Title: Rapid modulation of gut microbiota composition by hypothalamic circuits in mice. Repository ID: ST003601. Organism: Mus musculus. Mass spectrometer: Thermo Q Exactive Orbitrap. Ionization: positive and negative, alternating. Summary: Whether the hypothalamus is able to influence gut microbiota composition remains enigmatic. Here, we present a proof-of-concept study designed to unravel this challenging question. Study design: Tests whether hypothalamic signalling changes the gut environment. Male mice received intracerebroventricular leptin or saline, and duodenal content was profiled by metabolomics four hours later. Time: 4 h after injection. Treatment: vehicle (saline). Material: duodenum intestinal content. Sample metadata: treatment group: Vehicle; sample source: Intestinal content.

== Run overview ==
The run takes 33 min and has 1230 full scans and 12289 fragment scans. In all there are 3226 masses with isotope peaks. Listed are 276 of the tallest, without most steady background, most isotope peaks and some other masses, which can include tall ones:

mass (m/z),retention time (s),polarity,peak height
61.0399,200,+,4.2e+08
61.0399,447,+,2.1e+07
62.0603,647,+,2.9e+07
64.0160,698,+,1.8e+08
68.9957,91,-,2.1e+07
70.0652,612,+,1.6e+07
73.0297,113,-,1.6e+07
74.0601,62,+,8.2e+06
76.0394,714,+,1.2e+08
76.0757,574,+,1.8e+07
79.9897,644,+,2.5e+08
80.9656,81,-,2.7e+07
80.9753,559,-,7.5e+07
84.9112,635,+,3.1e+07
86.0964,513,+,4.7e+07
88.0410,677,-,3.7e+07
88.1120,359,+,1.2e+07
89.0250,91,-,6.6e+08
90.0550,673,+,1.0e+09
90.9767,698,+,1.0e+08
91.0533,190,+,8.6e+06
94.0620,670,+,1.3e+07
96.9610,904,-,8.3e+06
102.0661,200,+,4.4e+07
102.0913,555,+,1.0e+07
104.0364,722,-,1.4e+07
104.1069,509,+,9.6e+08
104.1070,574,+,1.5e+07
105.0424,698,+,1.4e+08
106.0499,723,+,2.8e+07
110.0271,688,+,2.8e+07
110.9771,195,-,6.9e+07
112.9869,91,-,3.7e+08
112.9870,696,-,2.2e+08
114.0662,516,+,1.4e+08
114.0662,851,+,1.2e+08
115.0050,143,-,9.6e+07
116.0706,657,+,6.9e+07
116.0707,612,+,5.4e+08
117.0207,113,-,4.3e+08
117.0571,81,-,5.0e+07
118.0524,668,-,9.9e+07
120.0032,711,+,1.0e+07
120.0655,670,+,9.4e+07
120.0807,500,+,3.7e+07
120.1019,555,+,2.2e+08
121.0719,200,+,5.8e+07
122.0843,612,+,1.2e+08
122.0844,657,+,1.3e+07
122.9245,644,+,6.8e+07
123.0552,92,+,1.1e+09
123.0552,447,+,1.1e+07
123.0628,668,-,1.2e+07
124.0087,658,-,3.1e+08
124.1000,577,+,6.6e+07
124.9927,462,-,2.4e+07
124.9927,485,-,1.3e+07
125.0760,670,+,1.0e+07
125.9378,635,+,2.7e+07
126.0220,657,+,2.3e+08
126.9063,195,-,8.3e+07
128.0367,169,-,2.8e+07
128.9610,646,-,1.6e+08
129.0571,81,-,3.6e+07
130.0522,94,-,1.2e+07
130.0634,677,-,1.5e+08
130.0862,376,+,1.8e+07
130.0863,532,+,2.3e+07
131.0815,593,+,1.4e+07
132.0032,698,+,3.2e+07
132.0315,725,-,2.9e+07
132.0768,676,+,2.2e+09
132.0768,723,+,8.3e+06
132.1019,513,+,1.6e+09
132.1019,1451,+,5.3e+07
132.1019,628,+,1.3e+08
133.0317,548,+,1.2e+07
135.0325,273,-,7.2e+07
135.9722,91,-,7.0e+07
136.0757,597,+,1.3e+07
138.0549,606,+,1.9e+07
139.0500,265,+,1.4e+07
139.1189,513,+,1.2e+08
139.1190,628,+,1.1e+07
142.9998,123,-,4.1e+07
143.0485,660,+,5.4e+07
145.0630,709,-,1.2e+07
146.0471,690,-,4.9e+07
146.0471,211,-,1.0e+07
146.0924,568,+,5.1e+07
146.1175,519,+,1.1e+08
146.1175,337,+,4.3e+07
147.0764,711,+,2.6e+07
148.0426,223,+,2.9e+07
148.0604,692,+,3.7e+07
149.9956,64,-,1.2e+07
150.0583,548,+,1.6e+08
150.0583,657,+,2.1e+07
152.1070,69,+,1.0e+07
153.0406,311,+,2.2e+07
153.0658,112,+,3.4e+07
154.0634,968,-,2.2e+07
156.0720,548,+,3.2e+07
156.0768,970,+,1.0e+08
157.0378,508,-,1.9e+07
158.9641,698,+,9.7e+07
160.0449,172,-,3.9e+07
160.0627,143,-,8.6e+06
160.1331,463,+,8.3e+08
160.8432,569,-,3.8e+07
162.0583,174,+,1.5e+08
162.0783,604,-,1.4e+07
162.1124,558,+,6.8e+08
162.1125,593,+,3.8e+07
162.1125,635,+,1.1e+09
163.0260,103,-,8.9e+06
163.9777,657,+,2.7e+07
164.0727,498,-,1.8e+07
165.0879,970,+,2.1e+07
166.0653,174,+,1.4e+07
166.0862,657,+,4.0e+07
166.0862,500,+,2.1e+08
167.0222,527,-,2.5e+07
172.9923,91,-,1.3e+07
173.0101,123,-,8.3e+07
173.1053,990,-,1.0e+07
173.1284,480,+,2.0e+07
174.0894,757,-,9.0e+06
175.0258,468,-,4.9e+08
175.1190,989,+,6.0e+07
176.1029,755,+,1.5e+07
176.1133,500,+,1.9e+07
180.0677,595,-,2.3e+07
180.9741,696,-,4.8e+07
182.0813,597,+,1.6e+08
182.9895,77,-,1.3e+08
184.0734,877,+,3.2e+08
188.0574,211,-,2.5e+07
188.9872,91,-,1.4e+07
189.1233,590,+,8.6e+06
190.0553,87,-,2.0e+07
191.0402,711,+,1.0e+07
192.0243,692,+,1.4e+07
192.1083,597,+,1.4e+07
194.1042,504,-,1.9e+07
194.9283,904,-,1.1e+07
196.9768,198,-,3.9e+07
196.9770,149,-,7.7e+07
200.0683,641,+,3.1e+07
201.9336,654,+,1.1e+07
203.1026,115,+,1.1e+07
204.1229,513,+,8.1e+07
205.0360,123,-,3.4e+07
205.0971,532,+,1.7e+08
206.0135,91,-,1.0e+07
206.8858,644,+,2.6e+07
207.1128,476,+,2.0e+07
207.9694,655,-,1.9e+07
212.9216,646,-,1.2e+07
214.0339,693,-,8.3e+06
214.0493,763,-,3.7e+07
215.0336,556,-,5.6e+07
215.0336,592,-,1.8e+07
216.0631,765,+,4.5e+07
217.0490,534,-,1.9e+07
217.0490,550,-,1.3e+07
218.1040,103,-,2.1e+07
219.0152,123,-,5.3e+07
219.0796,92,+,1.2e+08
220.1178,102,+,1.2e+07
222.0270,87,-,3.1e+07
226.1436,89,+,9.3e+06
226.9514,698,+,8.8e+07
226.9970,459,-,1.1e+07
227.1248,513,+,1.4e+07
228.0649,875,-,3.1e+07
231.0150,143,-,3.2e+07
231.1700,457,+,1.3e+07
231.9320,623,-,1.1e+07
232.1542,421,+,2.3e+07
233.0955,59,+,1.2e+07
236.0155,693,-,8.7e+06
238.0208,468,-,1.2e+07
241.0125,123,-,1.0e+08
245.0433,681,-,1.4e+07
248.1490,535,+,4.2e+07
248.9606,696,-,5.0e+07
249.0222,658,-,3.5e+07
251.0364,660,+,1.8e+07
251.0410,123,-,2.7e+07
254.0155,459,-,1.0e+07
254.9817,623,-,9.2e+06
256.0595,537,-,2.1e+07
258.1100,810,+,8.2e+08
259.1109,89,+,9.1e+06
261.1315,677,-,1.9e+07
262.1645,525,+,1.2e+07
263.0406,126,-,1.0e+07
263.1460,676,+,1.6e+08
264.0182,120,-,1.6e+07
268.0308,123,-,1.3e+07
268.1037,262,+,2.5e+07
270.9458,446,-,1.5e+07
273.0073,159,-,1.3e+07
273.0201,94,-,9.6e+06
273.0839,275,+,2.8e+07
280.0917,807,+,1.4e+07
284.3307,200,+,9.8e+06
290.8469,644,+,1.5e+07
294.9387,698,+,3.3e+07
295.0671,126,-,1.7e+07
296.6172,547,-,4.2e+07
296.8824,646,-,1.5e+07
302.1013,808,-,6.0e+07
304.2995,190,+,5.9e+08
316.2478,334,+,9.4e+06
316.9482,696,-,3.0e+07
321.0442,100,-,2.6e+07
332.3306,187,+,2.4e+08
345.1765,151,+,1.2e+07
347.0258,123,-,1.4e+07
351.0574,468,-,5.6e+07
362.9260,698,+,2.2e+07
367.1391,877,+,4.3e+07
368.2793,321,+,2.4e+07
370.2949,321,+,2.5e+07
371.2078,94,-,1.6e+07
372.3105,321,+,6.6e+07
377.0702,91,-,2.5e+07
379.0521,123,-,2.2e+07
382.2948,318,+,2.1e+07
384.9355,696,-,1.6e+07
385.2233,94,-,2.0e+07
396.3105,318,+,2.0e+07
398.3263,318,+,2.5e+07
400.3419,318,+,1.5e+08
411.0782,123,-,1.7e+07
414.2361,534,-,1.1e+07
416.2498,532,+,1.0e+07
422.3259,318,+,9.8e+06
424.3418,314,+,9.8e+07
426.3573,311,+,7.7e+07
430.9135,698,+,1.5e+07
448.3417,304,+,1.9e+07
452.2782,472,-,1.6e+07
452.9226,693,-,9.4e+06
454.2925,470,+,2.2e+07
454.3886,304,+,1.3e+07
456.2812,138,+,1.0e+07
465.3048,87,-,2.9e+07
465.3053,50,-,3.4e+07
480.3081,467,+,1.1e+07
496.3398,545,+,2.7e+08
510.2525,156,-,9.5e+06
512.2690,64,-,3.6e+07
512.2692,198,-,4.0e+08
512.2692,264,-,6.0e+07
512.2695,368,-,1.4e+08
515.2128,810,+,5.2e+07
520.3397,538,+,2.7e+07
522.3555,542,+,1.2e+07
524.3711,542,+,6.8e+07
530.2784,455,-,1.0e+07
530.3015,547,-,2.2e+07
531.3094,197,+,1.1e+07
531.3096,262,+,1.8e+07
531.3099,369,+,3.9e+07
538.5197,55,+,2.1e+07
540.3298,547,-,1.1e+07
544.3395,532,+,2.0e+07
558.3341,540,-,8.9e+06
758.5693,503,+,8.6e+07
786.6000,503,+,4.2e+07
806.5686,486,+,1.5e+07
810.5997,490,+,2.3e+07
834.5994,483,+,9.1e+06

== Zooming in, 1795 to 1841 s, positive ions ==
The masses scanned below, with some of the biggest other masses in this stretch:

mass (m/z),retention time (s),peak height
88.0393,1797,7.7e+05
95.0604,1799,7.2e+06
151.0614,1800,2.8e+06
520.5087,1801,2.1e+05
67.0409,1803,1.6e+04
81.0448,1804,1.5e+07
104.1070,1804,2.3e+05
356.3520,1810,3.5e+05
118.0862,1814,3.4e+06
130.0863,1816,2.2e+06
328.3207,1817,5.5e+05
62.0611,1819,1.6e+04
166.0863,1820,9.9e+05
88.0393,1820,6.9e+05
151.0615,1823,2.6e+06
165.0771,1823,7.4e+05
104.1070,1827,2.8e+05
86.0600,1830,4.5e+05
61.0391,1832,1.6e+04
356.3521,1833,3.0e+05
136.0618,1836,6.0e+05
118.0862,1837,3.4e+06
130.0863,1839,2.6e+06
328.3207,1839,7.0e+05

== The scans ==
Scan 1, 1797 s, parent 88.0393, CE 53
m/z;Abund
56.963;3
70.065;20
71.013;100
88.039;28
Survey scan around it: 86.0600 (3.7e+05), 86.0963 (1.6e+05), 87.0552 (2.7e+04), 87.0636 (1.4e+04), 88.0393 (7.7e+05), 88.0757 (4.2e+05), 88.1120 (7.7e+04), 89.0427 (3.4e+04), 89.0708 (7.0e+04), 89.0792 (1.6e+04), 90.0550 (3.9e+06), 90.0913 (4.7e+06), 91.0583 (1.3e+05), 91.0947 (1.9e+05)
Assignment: Ion formula C3H6NO2+; adduct and structure open. Estimated probability 1.00.
Peak assignments: 71.013 C3H3O2+ loss of NH3; 88.039 C3H6NO2+ (precursor)

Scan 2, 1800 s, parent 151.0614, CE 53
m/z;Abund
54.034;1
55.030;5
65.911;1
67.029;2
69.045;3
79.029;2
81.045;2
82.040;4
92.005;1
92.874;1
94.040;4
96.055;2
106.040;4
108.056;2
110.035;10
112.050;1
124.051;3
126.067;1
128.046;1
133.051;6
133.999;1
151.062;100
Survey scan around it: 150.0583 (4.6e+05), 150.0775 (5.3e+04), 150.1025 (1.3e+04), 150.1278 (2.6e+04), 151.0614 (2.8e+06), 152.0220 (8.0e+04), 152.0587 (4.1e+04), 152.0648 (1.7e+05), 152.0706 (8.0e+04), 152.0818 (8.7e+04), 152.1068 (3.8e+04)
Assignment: Ion formula C6H7N4O+; adduct and structure open. Estimated probability 1.00.
Peak assignments: 54.034 C3H4N+ loss of C3H3N3O; 55.030 C2H3N2+ loss of C4H4N2O; 67.029 C3H3N2+ loss of C3H4N2O; 69.045 C3H5N2+ loss of C3H2N2O; 79.029 C4H3N2+ loss of C2H4N2O; 81.045 C4H5N2+ loss of C2H2N2O; 82.040 C3H4N3+ loss of C3H3NO; 94.040 C4H4N3+ loss of C2H3NO; 96.055 C4H6N3+ loss of C2HNO; 106.040 C5H4N3+ loss of CH3NO; 108.056 C5H6N3+ loss of HNCO; 110.035 C4H4N3O+ loss of C2H3N; 112.050 C4H6N3O+ loss of C2HN; 124.051 C5H6N3O+ loss of HCN; 133.051 C6H5N4+ loss of H2O; 151.062 C6H7N4O+ (precursor)

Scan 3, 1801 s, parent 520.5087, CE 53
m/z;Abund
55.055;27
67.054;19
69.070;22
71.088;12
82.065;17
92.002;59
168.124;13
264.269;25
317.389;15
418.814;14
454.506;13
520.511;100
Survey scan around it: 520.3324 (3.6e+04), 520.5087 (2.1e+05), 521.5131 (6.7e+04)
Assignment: Cer 18:1;O2/16:0, C34H67NO3, [M+H-H2O]+; ceramide by its class-specific fragments.
Peak assignments: 55.055 C4H7+; 67.054 C5H7+; 69.070 C5H9+; 82.065 C5H8N+; 264.269 C18H34N+; 520.511 C34H66NO2+ (precursor)

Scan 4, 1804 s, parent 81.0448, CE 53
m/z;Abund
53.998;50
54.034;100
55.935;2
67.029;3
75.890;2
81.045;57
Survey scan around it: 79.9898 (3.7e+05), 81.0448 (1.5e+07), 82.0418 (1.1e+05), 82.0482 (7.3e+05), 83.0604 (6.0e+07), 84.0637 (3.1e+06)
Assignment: C4H5N2+; most likely C4H4N2 as [M+H]+. No structure assigned. Estimated probability 0.90.
Peak assignments: 54.034 C3H4N+ loss of HCN; 81.045 C4H5N2+ (precursor)

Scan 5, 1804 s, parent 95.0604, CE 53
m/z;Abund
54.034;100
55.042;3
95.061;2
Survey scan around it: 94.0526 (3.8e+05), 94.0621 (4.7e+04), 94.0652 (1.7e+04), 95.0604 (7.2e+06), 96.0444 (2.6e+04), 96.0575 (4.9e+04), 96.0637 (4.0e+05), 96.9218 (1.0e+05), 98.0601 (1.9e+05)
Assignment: Ion formula C5H7N2+; adduct and structure open. May be an in-source fragment. Estimated probability 1.00.
Peak assignments: 54.034 C3H4N+ loss of C2H3N; 95.061 C5H7N2+ (precursor)

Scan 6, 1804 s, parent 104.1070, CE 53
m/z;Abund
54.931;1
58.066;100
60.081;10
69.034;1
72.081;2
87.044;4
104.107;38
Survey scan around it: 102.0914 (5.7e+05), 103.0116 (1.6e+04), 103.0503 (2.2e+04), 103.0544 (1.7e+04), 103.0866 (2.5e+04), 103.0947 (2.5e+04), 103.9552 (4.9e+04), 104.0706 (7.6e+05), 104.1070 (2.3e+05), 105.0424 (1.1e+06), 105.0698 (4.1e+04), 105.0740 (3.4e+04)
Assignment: Ion formula C5H14NO+; adduct and structure open. Estimated probability 1.00.
Peak assignments: 58.066 C3H8N+ loss of C2H6O; 60.081 C3H10N+ loss of C2H4O; 104.107 C5H14NO+ (precursor)

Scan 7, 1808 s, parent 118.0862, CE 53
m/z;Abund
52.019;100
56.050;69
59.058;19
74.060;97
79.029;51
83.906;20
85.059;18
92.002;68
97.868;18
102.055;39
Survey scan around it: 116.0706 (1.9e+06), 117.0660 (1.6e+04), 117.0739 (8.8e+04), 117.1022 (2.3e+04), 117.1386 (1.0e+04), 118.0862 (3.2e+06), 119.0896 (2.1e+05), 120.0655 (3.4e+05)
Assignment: Ion formula C5H12NO2+; adduct and structure open. Estimated probability 0.99.
Peak assignments: 52.019 C3H2N+; 56.050 C3H6N+ loss of C2H6O2; 74.060 C3H8NO+ loss of C2H4O; 102.055 C4H8NO2+ loss of CH4

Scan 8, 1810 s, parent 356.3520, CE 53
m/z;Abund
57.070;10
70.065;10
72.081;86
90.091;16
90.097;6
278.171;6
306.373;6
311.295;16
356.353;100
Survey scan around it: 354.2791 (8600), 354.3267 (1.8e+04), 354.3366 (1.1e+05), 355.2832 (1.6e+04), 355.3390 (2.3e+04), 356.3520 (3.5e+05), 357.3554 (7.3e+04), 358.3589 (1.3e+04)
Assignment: C22H46NO2+; most likely C22H45NO2 as [M+H]+. No structure assigned. Estimated probability 0.99. Class: Fatty Acyls.
Peak assignments: 57.070 C4H9+; 70.065 C4H8N+; 72.081 C4H10N+; 90.091 C4H12NO+; 311.295 C20H39O2+ loss of C2H7N; 356.353 C22H46NO2+ (precursor)
Chance of each structure for C22H45NO2 [M+H]+: 2-(dimethylamino)ethyl octadecanoate, CCCCCCCCCCCCCCCCCC(=O)OCCN(C)C 28%; 1-(dimethylamino)ethyl octadecanoate, CCCCCCCCCCCCCCCCCC(=O)OC(C)N(C)C 4%; other 68%

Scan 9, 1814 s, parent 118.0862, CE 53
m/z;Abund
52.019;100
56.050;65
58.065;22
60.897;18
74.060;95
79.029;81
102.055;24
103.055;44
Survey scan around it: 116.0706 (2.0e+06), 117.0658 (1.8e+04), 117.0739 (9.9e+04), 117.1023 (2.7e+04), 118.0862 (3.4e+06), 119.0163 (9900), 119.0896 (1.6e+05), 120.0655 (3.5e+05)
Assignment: Ion formula C5H12NO2+; adduct and structure open. Estimated probability 0.99.
Peak assignments: 52.019 C3H2N+; 56.050 C3H6N+ loss of C2H6O2; 58.065 C3H8N+ loss of C2H4O2; 74.060 C3H8NO+ loss of C2H4O; 102.055 C4H8NO2+ loss of CH4

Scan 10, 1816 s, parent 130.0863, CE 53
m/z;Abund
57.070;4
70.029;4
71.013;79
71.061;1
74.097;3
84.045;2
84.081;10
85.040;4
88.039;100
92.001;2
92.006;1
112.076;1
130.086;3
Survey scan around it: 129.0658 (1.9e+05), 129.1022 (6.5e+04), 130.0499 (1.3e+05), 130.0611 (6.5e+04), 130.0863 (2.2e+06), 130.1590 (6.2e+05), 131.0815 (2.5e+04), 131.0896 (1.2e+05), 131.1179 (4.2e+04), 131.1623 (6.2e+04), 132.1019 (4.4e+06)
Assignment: C6H12NO2+; most likely C6H11NO2 as [M+H]+. No structure assigned. Estimated probability 0.95.
Peak assignments: 57.070 C4H9+ loss of C2H3NO2; 71.013 C3H3O2+ loss of C3H9N; 84.081 C5H10N+ loss of CH2O2; 88.039 C3H6NO2+ loss of C3H6; 130.086 C6H12NO2+ (precursor)
Chance of each structure for C6H11NO2 [M+H]+: CC(C)NC(=O)C=CO (in silico) 9%; 3-propoxyprop-2-enamide, CCCOC=CC(N)=O 3%; 3-hydroxy-N-propylprop-2-enamide, CCCNC(=O)C=CO 3%; other 85%

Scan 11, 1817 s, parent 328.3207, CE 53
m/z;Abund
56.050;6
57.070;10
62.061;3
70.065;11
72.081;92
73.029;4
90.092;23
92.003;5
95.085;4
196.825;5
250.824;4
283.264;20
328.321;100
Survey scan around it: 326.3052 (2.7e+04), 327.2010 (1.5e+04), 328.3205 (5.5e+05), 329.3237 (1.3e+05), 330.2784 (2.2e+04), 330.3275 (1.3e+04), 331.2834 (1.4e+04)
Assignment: C20H42NO2+; most likely C20H41NO2 as [M+H]+. No structure assigned. Estimated probability 0.97.
Peak assignments: 56.050 C3H6N+; 57.070 C4H9+; 70.065 C4H8N+; 72.081 C4H10N+; 73.029 C3H5O2+; 90.092 C4H12NO+; 95.085 C7H11+; 283.264 C18H35O2+ loss of C2H7N; 328.321 C20H42NO2+ (precursor)
Chance of each structure for C20H41NO2 [M+H]+: 2-(dimethylamino)ethyl hexadecanoate, CCCCCCCCCCCCCCCC(=O)OCCN(C)C 16%; 1-(dimethylamino)ethyl hexadecanoate, CCCCCCCCCCCCCCCC(=O)OC(C)N(C)C 9%; other 75%

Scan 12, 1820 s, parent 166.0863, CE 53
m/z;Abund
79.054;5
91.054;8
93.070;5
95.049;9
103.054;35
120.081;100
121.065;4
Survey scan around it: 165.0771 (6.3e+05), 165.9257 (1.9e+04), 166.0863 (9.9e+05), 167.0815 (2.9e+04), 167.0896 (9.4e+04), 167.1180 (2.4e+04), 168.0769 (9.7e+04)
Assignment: Putatively Phenylalanine (C9H11NO2, [M+H]+): NC(Cc1ccccc1)C(=O)O.
Peak assignments: 79.054 C6H7+ loss of C3H5NO2; 91.054 C7H7+ benzyl/tropylium; 93.070 C7H9+ loss of C2H3NO2; 95.049 C6H7O+ loss of C3H5NO; 103.054 C8H7+ loss of CH5NO2; 120.081 C8H10N+ phenylalanine immonium

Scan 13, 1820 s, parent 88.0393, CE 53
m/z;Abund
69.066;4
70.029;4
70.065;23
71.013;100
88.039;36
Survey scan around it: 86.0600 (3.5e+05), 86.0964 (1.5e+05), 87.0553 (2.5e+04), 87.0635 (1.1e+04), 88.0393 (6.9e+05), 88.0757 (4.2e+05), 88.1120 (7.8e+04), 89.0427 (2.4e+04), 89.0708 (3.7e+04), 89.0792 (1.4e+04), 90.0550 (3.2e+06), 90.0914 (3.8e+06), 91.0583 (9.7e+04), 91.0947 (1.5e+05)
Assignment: Ion formula C3H6NO2+; adduct and structure open. Estimated probability 1.00.
Peak assignments: 71.013 C3H3O2+ loss of NH3; 88.039 C3H6NO2+ (precursor)

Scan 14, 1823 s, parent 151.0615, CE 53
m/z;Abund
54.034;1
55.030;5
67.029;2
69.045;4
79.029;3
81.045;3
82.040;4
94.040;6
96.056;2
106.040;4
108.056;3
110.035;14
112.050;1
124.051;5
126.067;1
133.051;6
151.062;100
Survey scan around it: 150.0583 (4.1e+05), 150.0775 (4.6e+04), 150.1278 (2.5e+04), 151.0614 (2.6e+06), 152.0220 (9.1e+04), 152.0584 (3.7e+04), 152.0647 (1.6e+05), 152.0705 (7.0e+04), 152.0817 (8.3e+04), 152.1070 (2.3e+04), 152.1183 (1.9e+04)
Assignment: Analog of Hypoxanthine (O=c1[nH]cnc2[nH]cnc12); mass difference +14.0157, +CH2. Likely C6H6N4O, observed as [M+H]+. The link is tentative.
Peak assignments: 54.034 C3H4N+ loss of C3H3N3O; 55.030 C2H3N2+ loss of C4H4N2O; 67.029 C3H3N2+ loss of C3H4N2O; 69.045 C3H5N2+ loss of C3H2N2O; 79.029 C4H3N2+ loss of C2H4N2O; 81.045 C4H5N2+ loss of C2H2N2O; 82.040 C3H4N3+ loss of C3H3NO; 94.040 C4H4N3+ loss of C2H3NO; 96.056 C4H6N3+ loss of C2HNO; 106.040 C5H4N3+ loss of CH3NO; 108.056 C5H6N3+ loss of HNCO; 110.035 C4H4N3O+ loss of C2H3N; 124.051 C5H6N3O+ loss of HCN; 133.051 C6H5N4+ loss of H2O; 151.062 C6H7N4O+ (precursor)

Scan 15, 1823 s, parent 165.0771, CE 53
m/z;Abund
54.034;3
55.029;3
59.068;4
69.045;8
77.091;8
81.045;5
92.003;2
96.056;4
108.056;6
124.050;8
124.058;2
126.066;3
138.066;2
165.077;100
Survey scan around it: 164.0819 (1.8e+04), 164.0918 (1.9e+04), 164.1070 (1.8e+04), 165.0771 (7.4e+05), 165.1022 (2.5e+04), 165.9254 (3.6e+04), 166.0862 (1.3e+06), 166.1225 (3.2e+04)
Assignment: Ion formula C7H9N4O+; adduct and structure open. Estimated probability 1.00. Class: Imidazopyrimidines.
Peak assignments: 54.034 C3H4N+; 55.029 C2H3N2+; 69.045 C3H5N2+ loss of C4H4N2O; 81.045 C4H5N2+ loss of C3H4N2O; 96.056 C4H6N3+ loss of C3H3NO; 108.056 C5H6N3+ loss of C2H3NO; 124.050 C5H6N3O+ loss of C2H3N; 126.066 C5H8N3O+ loss of C2HN; 138.066 C6H8N3O+ loss of HCN; 165.077 C7H9N4O+ (precursor)

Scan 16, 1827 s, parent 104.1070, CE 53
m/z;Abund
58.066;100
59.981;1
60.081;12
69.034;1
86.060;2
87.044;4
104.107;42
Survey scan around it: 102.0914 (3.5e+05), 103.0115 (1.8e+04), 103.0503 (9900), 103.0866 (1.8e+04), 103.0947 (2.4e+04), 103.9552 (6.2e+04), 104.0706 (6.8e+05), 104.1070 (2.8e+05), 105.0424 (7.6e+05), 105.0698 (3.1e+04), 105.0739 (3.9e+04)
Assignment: Ion formula C5H14NO+; adduct and structure open. Estimated probability 1.00. Class: Organonitrogen compounds.
Peak assignments: 58.066 C3H8N+ loss of C2H6O; 60.081 C3H10N+ loss of C2H4O; 104.107 C5H14NO+ (precursor)

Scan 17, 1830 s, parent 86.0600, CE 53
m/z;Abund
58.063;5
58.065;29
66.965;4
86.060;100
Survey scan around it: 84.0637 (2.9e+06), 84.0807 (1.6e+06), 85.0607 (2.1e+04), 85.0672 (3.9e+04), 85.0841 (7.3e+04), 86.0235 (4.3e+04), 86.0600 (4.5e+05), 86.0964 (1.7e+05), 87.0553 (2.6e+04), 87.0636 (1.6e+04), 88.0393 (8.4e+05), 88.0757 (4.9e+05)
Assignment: Ion formula C4H8NO+; adduct and structure open. Estimated probability 0.95.
Peak assignments: 58.065 C3H8N+ loss of CO; 86.060 C4H8NO+ (precursor)
Chance of each structure for C4H7NO [M+H]+: 1,3-dimethylaziridin-2-one, CC1C(=O)N1C 24%; Methacrylamide, C=C(C)C(N)=O 4%; 2-methyl-2H-oxet-3-amine, CC1OC=C1N 3%; other 69%

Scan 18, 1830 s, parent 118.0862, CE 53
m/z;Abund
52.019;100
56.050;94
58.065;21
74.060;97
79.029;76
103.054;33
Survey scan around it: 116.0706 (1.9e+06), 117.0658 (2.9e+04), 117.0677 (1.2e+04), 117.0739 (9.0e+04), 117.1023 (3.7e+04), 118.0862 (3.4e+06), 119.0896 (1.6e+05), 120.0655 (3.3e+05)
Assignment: Ion formula C5H12NO2+; adduct and structure open. Estimated probability 0.99.
Peak assignments: 52.019 C3H2N+; 56.050 C3H6N+ loss of C2H6O2; 58.065 C3H8N+ loss of C2H4O2; 74.060 C3H8NO+ loss of C2H4O

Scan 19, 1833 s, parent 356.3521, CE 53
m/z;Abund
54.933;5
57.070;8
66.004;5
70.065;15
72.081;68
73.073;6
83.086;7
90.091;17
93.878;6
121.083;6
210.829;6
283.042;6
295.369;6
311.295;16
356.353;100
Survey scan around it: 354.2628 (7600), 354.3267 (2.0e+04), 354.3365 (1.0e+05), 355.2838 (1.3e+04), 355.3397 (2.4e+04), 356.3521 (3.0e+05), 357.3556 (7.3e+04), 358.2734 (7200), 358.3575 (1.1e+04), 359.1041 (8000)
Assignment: C22H46NO2+; most likely C22H45NO2 as [M+H]+. No structure assigned. Estimated probability 0.96. Class: Fatty Acyls.
Peak assignments: 57.070 C4H9+; 70.065 C4H8N+; 72.081 C4H10N+; 83.086 C6H11+; 90.091 C4H12NO+; 311.295 C20H39O2+ loss of C2H7N; 356.353 C22H46NO2+ (precursor)
Chance of each structure for C22H45NO2 [M+H]+: 2-(dimethylamino)ethyl octadecanoate, CCCCCCCCCCCCCCCCCC(=O)OCCN(C)C 28%; 1-(dimethylamino)ethyl octadecanoate, CCCCCCCCCCCCCCCCCC(=O)OC(C)N(C)C 4%; other 68%

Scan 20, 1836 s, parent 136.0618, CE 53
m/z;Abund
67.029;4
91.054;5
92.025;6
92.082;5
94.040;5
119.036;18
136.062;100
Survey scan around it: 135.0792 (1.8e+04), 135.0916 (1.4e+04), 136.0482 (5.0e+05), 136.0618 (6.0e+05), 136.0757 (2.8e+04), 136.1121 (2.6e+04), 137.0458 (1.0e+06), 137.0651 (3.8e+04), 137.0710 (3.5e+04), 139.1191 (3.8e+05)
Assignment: Ion formula C5H6N5+; adduct and structure open. Estimated probability 1.00. Class: Imidazopyrimidines.
Peak assignments: 67.029 C3H3N2+ loss of C2H3N3; 92.025 C4H2N3+ loss of CH4N2; 94.040 C4H4N3+ loss of CH2N2; 119.036 C5H3N4+ loss of NH3; 136.062 C5H6N5+ (precursor)

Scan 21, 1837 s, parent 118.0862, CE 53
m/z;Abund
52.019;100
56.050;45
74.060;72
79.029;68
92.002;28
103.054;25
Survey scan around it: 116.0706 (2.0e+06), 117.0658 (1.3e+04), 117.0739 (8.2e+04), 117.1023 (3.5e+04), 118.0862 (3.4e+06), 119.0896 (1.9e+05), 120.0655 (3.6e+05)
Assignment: Ion formula C5H12NO2+; adduct and structure open. Estimated probability 0.99.
Peak assignments: 52.019 C3H2N+; 56.050 C3H6N+ loss of C2H6O2; 74.060 C3H8NO+ loss of C2H4O

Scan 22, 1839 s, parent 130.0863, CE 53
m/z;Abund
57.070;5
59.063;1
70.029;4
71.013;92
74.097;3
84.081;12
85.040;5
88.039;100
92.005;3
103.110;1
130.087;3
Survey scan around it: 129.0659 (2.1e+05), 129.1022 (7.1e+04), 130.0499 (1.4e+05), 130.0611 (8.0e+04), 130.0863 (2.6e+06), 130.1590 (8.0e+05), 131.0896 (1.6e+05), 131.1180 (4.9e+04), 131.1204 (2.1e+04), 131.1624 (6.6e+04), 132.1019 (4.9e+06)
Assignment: C6H12NO2+; most likely C6H11NO2 as [M+H]+. No structure assigned. Estimated probability 0.95.
Peak assignments: 57.070 C4H9+ loss of C2H3NO2; 70.029 C3H4NO+ loss of C3H8O; 71.013 C3H3O2+ loss of C3H9N; 84.081 C5H10N+ loss of CH2O2; 88.039 C3H6NO2+ loss of C3H6; 130.087 C6H12NO2+ (precursor)
Chance of each structure for C6H11NO2 [M+H]+: CC(C)NC(=O)C=CO (in silico) 9%; 3-propoxyprop-2-enamide, CCCOC=CC(N)=O 3%; 3-hydroxy-N-propylprop-2-enamide, CCCNC(=O)C=CO 3%; other 85%

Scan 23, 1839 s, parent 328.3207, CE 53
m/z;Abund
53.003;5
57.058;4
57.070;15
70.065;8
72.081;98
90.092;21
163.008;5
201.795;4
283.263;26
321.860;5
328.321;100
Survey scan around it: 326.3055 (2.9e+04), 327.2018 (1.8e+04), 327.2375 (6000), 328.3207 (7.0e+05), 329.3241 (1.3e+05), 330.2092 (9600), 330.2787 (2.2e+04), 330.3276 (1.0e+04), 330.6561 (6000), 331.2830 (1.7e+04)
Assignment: C20H42NO2+; most likely C20H41NO2 as [M+H]+. No structure assigned. Estimated probability 0.97. Class: Fatty Acyls.
Peak assignments: 53.003 C3HO+; 57.070 C4H9+; 70.065 C4H8N+; 72.081 C4H10N+; 90.092 C4H12NO+; 283.263 C18H35O2+ loss of C2H7N; 328.321 C20H42NO2+ (precursor)
Chance of each structure for C20H41NO2 [M+H]+: 2-(dimethylamino)ethyl hexadecanoate, CCCCCCCCCCCCCCCC(=O)OCCN(C)C 16%; 1-(dimethylamino)ethyl hexadecanoate, CCCCCCCCCCCCCCCC(=O)OC(C)N(C)C 9%; other 75%

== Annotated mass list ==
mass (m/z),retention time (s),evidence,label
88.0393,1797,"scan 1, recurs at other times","C3H6NO2+ (perhaps background, or a peak's tail)"
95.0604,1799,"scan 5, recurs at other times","C5H7N2+ (perhaps background, or a peak's tail)"
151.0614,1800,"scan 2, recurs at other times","C6H7N4O+ (perhaps background, or a peak's tail)"
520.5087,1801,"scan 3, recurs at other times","Cer 18:1;O2/16:0, C34H67NO3 [M+H-H2O]+ (perhaps background, or a peak's tail)"
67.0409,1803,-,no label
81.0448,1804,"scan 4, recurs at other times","probably C4H4N2 [M+H]+ (perhaps background, or a peak's tail)"
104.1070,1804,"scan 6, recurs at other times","C5H14NO+ (perhaps background, or a peak's tail)"
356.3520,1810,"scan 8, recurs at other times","probably C22H45NO2 [M+H]+ (perhaps background, or a peak's tail)"
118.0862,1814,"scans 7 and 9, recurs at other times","C5H12NO2+ (perhaps background, or a peak's tail)"
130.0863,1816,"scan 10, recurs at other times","probably C6H11NO2 [M+H]+ (perhaps background, or a peak's tail)"
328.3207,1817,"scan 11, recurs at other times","probably C20H41NO2 [M+H]+ (perhaps background, or a peak's tail)"
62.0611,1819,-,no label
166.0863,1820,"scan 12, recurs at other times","putatively Phenylalanine, C9H11NO2 [M+H]+ (perhaps background, or a peak's tail)"
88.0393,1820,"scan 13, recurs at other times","C3H6NO2+ (perhaps background, or a peak's tail)"
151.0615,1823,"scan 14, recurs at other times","probably C6H6N4O [M+H]+ (perhaps background, or a peak's tail)"
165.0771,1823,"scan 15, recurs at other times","C7H9N4O+ (perhaps background, or a peak's tail)"
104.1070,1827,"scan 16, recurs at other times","C5H14NO+ (perhaps background, or a peak's tail)"
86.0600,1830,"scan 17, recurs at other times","C4H8NO+ (perhaps background, or a peak's tail)"
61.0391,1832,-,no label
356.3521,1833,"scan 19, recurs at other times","probably C22H45NO2 [M+H]+ (perhaps background, or a peak's tail)"
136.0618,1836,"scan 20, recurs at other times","C5H6N5+ (perhaps background, or a peak's tail)"
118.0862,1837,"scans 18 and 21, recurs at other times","C5H12NO2+ (perhaps background, or a peak's tail)"
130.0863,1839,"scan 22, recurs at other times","probably C6H11NO2 [M+H]+ (perhaps background, or a peak's tail)"
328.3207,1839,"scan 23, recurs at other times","probably C20H41NO2 [M+H]+ (perhaps background, or a peak's tail)"